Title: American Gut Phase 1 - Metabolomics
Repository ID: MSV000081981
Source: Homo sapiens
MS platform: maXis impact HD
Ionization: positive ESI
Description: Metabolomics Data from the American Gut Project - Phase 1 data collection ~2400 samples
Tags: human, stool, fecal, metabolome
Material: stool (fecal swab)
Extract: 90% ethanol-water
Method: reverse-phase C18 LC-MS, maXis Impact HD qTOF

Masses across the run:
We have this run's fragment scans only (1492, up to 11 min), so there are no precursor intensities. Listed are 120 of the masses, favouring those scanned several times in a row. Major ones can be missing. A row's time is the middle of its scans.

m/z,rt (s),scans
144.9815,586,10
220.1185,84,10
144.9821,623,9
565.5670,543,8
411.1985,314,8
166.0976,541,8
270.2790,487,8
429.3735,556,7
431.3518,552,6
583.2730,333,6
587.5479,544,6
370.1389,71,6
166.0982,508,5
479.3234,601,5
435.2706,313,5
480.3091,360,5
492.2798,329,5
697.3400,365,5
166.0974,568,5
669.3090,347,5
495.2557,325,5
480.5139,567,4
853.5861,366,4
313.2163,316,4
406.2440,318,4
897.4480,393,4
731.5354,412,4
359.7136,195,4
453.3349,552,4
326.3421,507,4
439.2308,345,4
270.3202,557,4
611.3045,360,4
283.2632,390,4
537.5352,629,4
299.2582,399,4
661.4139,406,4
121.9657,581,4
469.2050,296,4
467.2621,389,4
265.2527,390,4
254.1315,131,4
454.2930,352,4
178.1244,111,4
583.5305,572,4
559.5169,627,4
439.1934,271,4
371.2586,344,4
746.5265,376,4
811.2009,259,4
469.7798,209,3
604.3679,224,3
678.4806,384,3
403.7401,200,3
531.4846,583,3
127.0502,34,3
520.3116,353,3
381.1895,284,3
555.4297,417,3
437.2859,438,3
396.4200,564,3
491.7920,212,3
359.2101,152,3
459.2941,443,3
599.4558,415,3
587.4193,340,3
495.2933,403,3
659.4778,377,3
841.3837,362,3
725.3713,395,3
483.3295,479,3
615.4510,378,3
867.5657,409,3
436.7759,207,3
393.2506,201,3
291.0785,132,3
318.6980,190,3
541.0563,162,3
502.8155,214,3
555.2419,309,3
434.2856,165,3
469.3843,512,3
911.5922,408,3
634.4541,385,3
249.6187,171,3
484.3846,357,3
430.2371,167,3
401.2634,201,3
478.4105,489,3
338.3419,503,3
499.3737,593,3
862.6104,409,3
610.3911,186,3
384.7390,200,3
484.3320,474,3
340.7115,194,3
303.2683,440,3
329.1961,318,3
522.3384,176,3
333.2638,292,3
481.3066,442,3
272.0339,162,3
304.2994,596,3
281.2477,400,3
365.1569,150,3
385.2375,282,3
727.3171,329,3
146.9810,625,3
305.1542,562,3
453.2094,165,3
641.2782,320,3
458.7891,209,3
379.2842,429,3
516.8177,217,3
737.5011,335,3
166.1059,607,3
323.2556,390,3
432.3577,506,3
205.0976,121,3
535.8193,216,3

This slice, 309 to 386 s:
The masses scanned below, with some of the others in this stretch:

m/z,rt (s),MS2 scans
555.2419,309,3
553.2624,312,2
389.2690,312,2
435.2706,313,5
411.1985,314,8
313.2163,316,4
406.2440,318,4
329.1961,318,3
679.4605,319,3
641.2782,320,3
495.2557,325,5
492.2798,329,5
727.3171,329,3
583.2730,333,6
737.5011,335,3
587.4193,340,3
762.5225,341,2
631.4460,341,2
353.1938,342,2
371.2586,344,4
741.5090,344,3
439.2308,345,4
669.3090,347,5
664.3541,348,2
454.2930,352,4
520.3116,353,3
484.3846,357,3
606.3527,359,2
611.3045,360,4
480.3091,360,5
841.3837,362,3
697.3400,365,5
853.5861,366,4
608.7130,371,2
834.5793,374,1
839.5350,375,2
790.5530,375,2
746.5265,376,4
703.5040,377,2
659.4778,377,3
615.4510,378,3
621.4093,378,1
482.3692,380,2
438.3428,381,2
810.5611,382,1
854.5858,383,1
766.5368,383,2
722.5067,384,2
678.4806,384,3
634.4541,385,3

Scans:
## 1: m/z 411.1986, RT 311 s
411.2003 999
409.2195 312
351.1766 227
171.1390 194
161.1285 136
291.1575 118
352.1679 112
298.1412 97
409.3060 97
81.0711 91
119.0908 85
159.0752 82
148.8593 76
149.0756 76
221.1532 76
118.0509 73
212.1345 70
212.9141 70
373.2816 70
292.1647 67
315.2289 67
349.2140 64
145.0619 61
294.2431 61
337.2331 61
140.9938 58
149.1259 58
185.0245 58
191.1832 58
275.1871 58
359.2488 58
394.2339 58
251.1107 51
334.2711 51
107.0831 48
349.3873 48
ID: Ion formula probably C19H32NaO8+.

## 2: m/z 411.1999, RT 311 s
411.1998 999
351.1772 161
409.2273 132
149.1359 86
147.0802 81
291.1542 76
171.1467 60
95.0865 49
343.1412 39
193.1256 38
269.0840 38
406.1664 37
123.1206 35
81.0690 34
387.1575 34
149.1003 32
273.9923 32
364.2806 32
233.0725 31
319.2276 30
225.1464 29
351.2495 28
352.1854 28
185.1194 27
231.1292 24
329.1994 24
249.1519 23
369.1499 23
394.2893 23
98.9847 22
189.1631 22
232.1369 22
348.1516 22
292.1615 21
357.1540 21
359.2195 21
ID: The ion is C19H32NaO8+. This scan alone may not settle the call.

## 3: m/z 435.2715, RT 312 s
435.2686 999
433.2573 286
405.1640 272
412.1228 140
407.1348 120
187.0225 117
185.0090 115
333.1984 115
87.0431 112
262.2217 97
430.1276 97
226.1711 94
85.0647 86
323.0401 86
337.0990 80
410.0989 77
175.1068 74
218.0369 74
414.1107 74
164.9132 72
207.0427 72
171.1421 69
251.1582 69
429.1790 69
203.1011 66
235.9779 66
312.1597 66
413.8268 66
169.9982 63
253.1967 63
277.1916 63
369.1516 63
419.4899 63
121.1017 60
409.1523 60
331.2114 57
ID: Fragments with one fitting formula: 121.1017 C9H13+, 87.0431 C4H7O2+.

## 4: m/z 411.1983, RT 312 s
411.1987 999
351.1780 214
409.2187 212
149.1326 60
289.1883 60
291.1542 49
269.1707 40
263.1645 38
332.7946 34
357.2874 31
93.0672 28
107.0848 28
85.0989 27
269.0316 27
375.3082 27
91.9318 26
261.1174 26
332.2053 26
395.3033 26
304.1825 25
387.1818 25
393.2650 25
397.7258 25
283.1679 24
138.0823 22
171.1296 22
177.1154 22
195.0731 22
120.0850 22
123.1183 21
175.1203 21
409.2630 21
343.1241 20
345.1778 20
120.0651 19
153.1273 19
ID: Ion formula probably C19H32NaO8+.

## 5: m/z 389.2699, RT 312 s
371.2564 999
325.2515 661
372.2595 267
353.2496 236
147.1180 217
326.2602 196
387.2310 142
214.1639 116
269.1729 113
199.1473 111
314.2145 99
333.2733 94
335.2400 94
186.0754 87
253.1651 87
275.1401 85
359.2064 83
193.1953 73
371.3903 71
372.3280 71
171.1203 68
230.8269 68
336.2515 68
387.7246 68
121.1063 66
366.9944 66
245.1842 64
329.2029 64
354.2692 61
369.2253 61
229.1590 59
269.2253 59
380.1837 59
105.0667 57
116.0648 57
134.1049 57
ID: Ion formula probably C24H37O4+. Confidence 0.86.
Peak formulas, by exact mass: 371.2564 C24H35O3+ (loss of H2O) | 326.2602 C23H34O+• | 325.2515 C23H33O+ (loss of CH2O2 + H2O) | 269.2253 C20H29+ | 269.1729 C15H25O4+ | 229.1590 C16H21O+ | 199.1473 C15H19+ | 193.1953 C14H25+
Chance of each structure for C24H36O4 [M+H]+: 3,12-Diketocholanic acid, CC(CCC(=O)O)C1CCC2C3CCC4CC(=O)CCC4(C)C3CC(=O)C12C (25%) | 7,12-Dioxo-5beta-cholan-24-oic acid, CC(CCC(=O)O)C1CCC2C3C(=O)CC4CCCCC4(C)C3CC(=O)C12C (6%) | 3alpha-Hydroxy-12-oxo-5beta-chol-8(14)-en-24-oic Acid, CC(CCC(=O)O)C1CCC2=C3CCC4CC(O)CCC4(C)C3CC(=O)C21C (5%) | not listed (64%)

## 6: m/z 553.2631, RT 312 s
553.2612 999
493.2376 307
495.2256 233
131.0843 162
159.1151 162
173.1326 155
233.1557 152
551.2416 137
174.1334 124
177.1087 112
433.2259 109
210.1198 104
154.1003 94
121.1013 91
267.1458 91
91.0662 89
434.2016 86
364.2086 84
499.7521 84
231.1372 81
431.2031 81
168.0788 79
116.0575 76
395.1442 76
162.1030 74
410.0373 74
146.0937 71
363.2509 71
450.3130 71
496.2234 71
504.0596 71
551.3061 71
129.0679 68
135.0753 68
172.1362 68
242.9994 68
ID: Ion formula probably C26H42NaO11+. This scan alone may not settle the call.

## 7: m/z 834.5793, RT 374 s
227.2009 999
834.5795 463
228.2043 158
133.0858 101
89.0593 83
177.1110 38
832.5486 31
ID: [M+NH4]+ of C40H80O16; probably CCCCCCCCCCCC(=O)OCCOCCOCCOCCOCCOCCOCCOCCOCCOCCOCCOCCOCCOCCO or a near isomer. Confidence 0.76. Likely class: Fatty Acyls.
Peak formulas, by exact mass: 834.5795 precursor | 227.2009 C14H27O2+ | 89.0593 C4H9O2+

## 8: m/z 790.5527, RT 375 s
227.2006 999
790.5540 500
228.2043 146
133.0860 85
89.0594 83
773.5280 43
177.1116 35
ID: [M+NH4]+ of C38H76O15; probably CCCCCCCCCCCC(=O)OCCOCCOCCOCCOCCOCCOCCOCCOCCOCCOCCOCCOCCO or a near isomer. Confidence 0.74.
Peak formulas, by exact mass: 790.5540 precursor | 773.5280 C38H77O15+ (loss of NH3) | 227.2006 C14H27O2+ | 89.0594 C4H9O2+

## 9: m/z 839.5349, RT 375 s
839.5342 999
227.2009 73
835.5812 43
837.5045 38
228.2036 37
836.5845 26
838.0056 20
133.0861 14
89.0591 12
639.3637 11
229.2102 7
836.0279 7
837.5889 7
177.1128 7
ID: Elutes with scan 7, and the two masses fit one molecule, C40H80O16, as [M+NH4]+ there and [M+Na]+ here. [M+Na]+ of C40H80O16; a weak lead is CCCCCCCCCCCC(=O)OCCOCCOCCOCCOCCOCCOCCOCCOCCOCCOCCOCCOCCOCCO or something close to it.

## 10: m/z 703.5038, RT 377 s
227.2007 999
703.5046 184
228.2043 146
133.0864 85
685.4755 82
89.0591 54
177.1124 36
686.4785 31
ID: Ion formula probably C34H72NO13+. The selected precursor is its M+1 isotope peak. Confidence 0.53.

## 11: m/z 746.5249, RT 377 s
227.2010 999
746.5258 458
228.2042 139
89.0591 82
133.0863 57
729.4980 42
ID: [M+NH4]+ of C36H72O14; probably CCCCCCCCCCCC(=O)OCCOCCOCCOCCOCCOCCOCCOCCOCCOCCOCCOCCO or a near isomer. Confidence 0.72. Likely class: Fatty Acyls.
Peak formulas, by exact mass: 746.5258 precursor | 729.4980 C36H73O14+ (loss of NH3) | 227.2010 C14H27O2+ | 89.0591 C4H9O2+

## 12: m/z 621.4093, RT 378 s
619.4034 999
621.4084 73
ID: C30H60NaO11+; most likely C30H60O11 as [M+Na]+. No structure assigned. The selected precursor is its M+2 isotope peak. Confidence 0.74.

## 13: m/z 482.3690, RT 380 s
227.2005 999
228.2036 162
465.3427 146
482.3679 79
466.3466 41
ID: [M+NH4]+ of C24H48O8; probably CCCCCCCCCCCC(=O)OCCOCCOCCOCCOCCOCCO or a near isomer. Confidence 0.77.
Peak formulas, by exact mass: 482.3679 precursor | 465.3427 C24H49O8+ (loss of NH3) | 227.2005 C14H27O2+

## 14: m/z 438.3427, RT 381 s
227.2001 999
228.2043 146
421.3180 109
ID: [M+NH4]+ of C22H44O7; probably CCCCCCCCCCCC(=O)OCCOCCOCCOCCOCCO or a near isomer. Confidence 0.75. Likely class: Fatty Acyls.
Peak formulas, by exact mass: 227.2001 C14H27O2+

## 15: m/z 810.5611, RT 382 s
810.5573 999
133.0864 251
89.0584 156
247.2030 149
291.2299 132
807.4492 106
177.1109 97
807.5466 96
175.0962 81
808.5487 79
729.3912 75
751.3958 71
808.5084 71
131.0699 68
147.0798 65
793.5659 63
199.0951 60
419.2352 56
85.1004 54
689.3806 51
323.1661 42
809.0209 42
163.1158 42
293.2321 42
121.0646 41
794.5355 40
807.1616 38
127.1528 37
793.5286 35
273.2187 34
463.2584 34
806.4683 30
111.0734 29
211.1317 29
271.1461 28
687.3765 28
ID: Ion formula probably C41H80NO14+. This scan alone may not settle the call.

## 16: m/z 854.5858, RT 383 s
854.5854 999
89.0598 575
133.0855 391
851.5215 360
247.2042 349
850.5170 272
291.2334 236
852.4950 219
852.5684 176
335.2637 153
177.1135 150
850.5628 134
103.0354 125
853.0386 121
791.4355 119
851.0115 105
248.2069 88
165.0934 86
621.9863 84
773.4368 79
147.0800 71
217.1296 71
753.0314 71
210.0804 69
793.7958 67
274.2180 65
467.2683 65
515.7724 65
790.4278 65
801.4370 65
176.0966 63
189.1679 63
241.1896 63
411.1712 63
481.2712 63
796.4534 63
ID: Ion formula probably C43H84NO15+. This scan alone may not settle the call.

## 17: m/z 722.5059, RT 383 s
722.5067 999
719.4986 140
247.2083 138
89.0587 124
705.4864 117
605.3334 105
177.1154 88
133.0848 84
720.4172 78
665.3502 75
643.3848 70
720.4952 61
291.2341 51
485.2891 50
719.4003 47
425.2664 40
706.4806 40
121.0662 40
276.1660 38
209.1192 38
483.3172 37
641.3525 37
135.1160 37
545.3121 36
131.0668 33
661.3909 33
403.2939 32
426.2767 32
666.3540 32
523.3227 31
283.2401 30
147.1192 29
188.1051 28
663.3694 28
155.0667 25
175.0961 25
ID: The ion is C37H72NO12+. This scan alone may not settle the call.

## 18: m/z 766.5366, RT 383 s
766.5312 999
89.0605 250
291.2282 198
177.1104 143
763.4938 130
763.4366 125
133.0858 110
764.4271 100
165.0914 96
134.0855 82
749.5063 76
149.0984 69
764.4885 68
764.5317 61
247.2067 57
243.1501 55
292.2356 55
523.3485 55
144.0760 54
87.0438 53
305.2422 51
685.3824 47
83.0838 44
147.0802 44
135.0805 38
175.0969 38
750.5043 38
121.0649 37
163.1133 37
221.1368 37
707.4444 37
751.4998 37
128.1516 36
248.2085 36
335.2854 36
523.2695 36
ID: Losses from the precursor: NH3 to 749.5063. Fragments with one fitting formula: 165.0914 C10H13O2+, 144.0760 C5H10N3O2+, 135.0805 C9H11O+, 121.0649 C8H9O+, 89.0605 C4H9O2+, 87.0438 C4H7O2+.

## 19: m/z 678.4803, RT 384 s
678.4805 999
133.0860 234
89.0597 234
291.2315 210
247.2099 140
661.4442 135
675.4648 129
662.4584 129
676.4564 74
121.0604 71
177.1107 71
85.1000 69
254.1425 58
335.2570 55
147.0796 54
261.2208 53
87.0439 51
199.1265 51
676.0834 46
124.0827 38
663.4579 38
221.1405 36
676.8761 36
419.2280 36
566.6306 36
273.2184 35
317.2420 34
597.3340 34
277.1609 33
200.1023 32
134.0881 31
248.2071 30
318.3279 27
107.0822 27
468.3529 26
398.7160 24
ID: [M+NH4]+ of C35H64O11; a weak lead is CCCCCCCCCc1ccc(OCCOCCOCCOCCOCCOCCOCCOCCOCCOCCO)cc1 or something close to it. Confidence 0.51.
Peak formulas, by exact mass: 678.4805 precursor | 468.3529 C23H50NO8+ | 419.2280 C20H35O9+ | 335.2570 C21H35O3+ | 291.2315 C19H31O2+ | 261.2208 C18H29O+ | 221.1405 C13H19NO2+• | 177.1107 C8H17O4+ | 147.0796 C10H11O+ | 89.0597 C4H9O2+ | 87.0439 C4H7O2+ | 85.1000 C6H13+
Chance of each structure for C35H64O11 [M+NH4]+: CCCCCCCCCc1ccc(OCCOCCOCCOCCOCCOCCOCCOCCOCCOCCO)cc1 (34%) | CC(C)C(C)CC(C)(C)c1ccc(OCCOCCOCCOCCOCCOCCOCCOCCOCCOCCO)cc1 (6%) | CC(C)CC(C)CC(C)c1ccc(OCCOCCOCCOCCOCCOCCOCCOCCOCCOCCO)cc1 (5%) | CC(C)CCCCCCc1ccc(OCCOCCOCCOCCOCCOCCOCCOCCOCCOCCO)cc1 (5%) | CCCCCCC(C)(C)c1ccc(OCCOCCOCCOCCOCCOCCOCCOCCOCCOCCO)cc1 (5%) | not listed (45%)

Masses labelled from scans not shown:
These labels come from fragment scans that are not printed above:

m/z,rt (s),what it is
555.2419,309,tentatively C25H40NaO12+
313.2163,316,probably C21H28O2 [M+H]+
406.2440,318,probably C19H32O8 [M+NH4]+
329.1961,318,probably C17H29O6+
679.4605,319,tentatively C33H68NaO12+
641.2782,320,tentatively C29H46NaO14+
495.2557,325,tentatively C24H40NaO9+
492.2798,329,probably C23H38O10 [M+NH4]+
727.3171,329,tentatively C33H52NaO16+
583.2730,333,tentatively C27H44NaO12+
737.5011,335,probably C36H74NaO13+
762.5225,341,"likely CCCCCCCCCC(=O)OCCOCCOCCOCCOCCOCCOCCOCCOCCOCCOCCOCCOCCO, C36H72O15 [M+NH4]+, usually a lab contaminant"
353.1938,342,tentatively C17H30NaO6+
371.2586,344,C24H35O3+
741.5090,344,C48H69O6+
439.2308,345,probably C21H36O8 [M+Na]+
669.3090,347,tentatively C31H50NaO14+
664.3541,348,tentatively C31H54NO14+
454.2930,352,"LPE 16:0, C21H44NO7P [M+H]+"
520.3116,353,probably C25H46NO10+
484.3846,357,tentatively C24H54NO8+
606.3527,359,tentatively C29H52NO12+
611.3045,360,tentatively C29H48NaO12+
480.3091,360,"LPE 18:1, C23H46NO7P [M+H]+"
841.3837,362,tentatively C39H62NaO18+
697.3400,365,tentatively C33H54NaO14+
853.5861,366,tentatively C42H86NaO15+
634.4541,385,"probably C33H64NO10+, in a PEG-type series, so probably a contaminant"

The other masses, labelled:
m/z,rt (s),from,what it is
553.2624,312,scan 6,tentatively C26H42NaO11+
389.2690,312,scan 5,tentatively C24H37O4+
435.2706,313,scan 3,unknown
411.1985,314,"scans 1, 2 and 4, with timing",probably [M+Na]+ of the molecule that gives 406.2440 (C19H32O8)
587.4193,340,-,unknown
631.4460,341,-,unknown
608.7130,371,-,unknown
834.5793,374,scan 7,"likely CCCCCCCCCCCC(=O)OCCOCCOCCOCCOCCOCCOCCOCCOCCOCCOCCOCCOCCOCCO or an isomer, C40H80O16 [M+NH4]+, usually a lab contaminant"
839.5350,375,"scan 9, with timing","probably [M+Na]+ of the molecule that gives 834.5793 (C40H80O16), usually a lab contaminant"
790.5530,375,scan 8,"likely CCCCCCCCCCCC(=O)OCCOCCOCCOCCOCCOCCOCCOCCOCCOCCOCCOCCOCCO or an isomer, C38H76O15 [M+NH4]+, usually a lab contaminant"
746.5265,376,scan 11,"likely CCCCCCCCCCCC(=O)OCCOCCOCCOCCOCCOCCOCCOCCOCCOCCOCCOCCO or an isomer, C36H72O14 [M+NH4]+, usually a lab contaminant"
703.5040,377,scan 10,"perhaps an isotope peak of C34H72NO13+, in a PEG-type series, so probably a contaminant"
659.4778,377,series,"probably an ethoxylated polymer, one of a series 44.026 Da apart in neutral mass"
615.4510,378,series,"probably an ethoxylated polymer, one of a series 44.026 Da apart in neutral mass"
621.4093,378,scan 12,perhaps an isotope peak of C30H60NaO11+
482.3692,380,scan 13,"likely CCCCCCCCCCCC(=O)OCCOCCOCCOCCOCCOCCO or an isomer, C24H48O8 [M+NH4]+, usually a lab contaminant"
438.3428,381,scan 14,"likely CCCCCCCCCCCC(=O)OCCOCCOCCOCCOCCO or an isomer, C22H44O7 [M+NH4]+, usually a lab contaminant"
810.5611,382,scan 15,"tentatively C41H80NO14+, in a PEG-type series, so probably a contaminant"
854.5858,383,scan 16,"tentatively C43H84NO15+, in a PEG-type series, so probably a contaminant"
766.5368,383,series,"probably an ethoxylated polymer, one of a series 44.026 Da apart in neutral mass"
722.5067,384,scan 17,"probably C37H72NO12+, in a PEG-type series, so probably a contaminant"
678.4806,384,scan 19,"tentatively CCCCCCCCCc1ccc(OCCOCCOCCOCCOCCOCCOCCOCCOCCOCCO)cc1 or an isomer, C35H64O11 [M+NH4]+, usually a lab contaminant"

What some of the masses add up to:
- At 318 s, 2 masses probably come from one molecule, C19H32O8: 406.2440 [M+NH4]+ and 411.1985 [M+Na]+.
- At 374 s, 2 masses probably come from one molecule, likely CCCCCCCCCCCC(=O)OCCOCCOCCOCCOCCOCCOCCOCCOCCOCCOCCOCCOCCOCCO or an isomer (C40H80O16), usually a lab contaminant: 834.5793 [M+NH4]+ and 839.5350 [M+Na]+.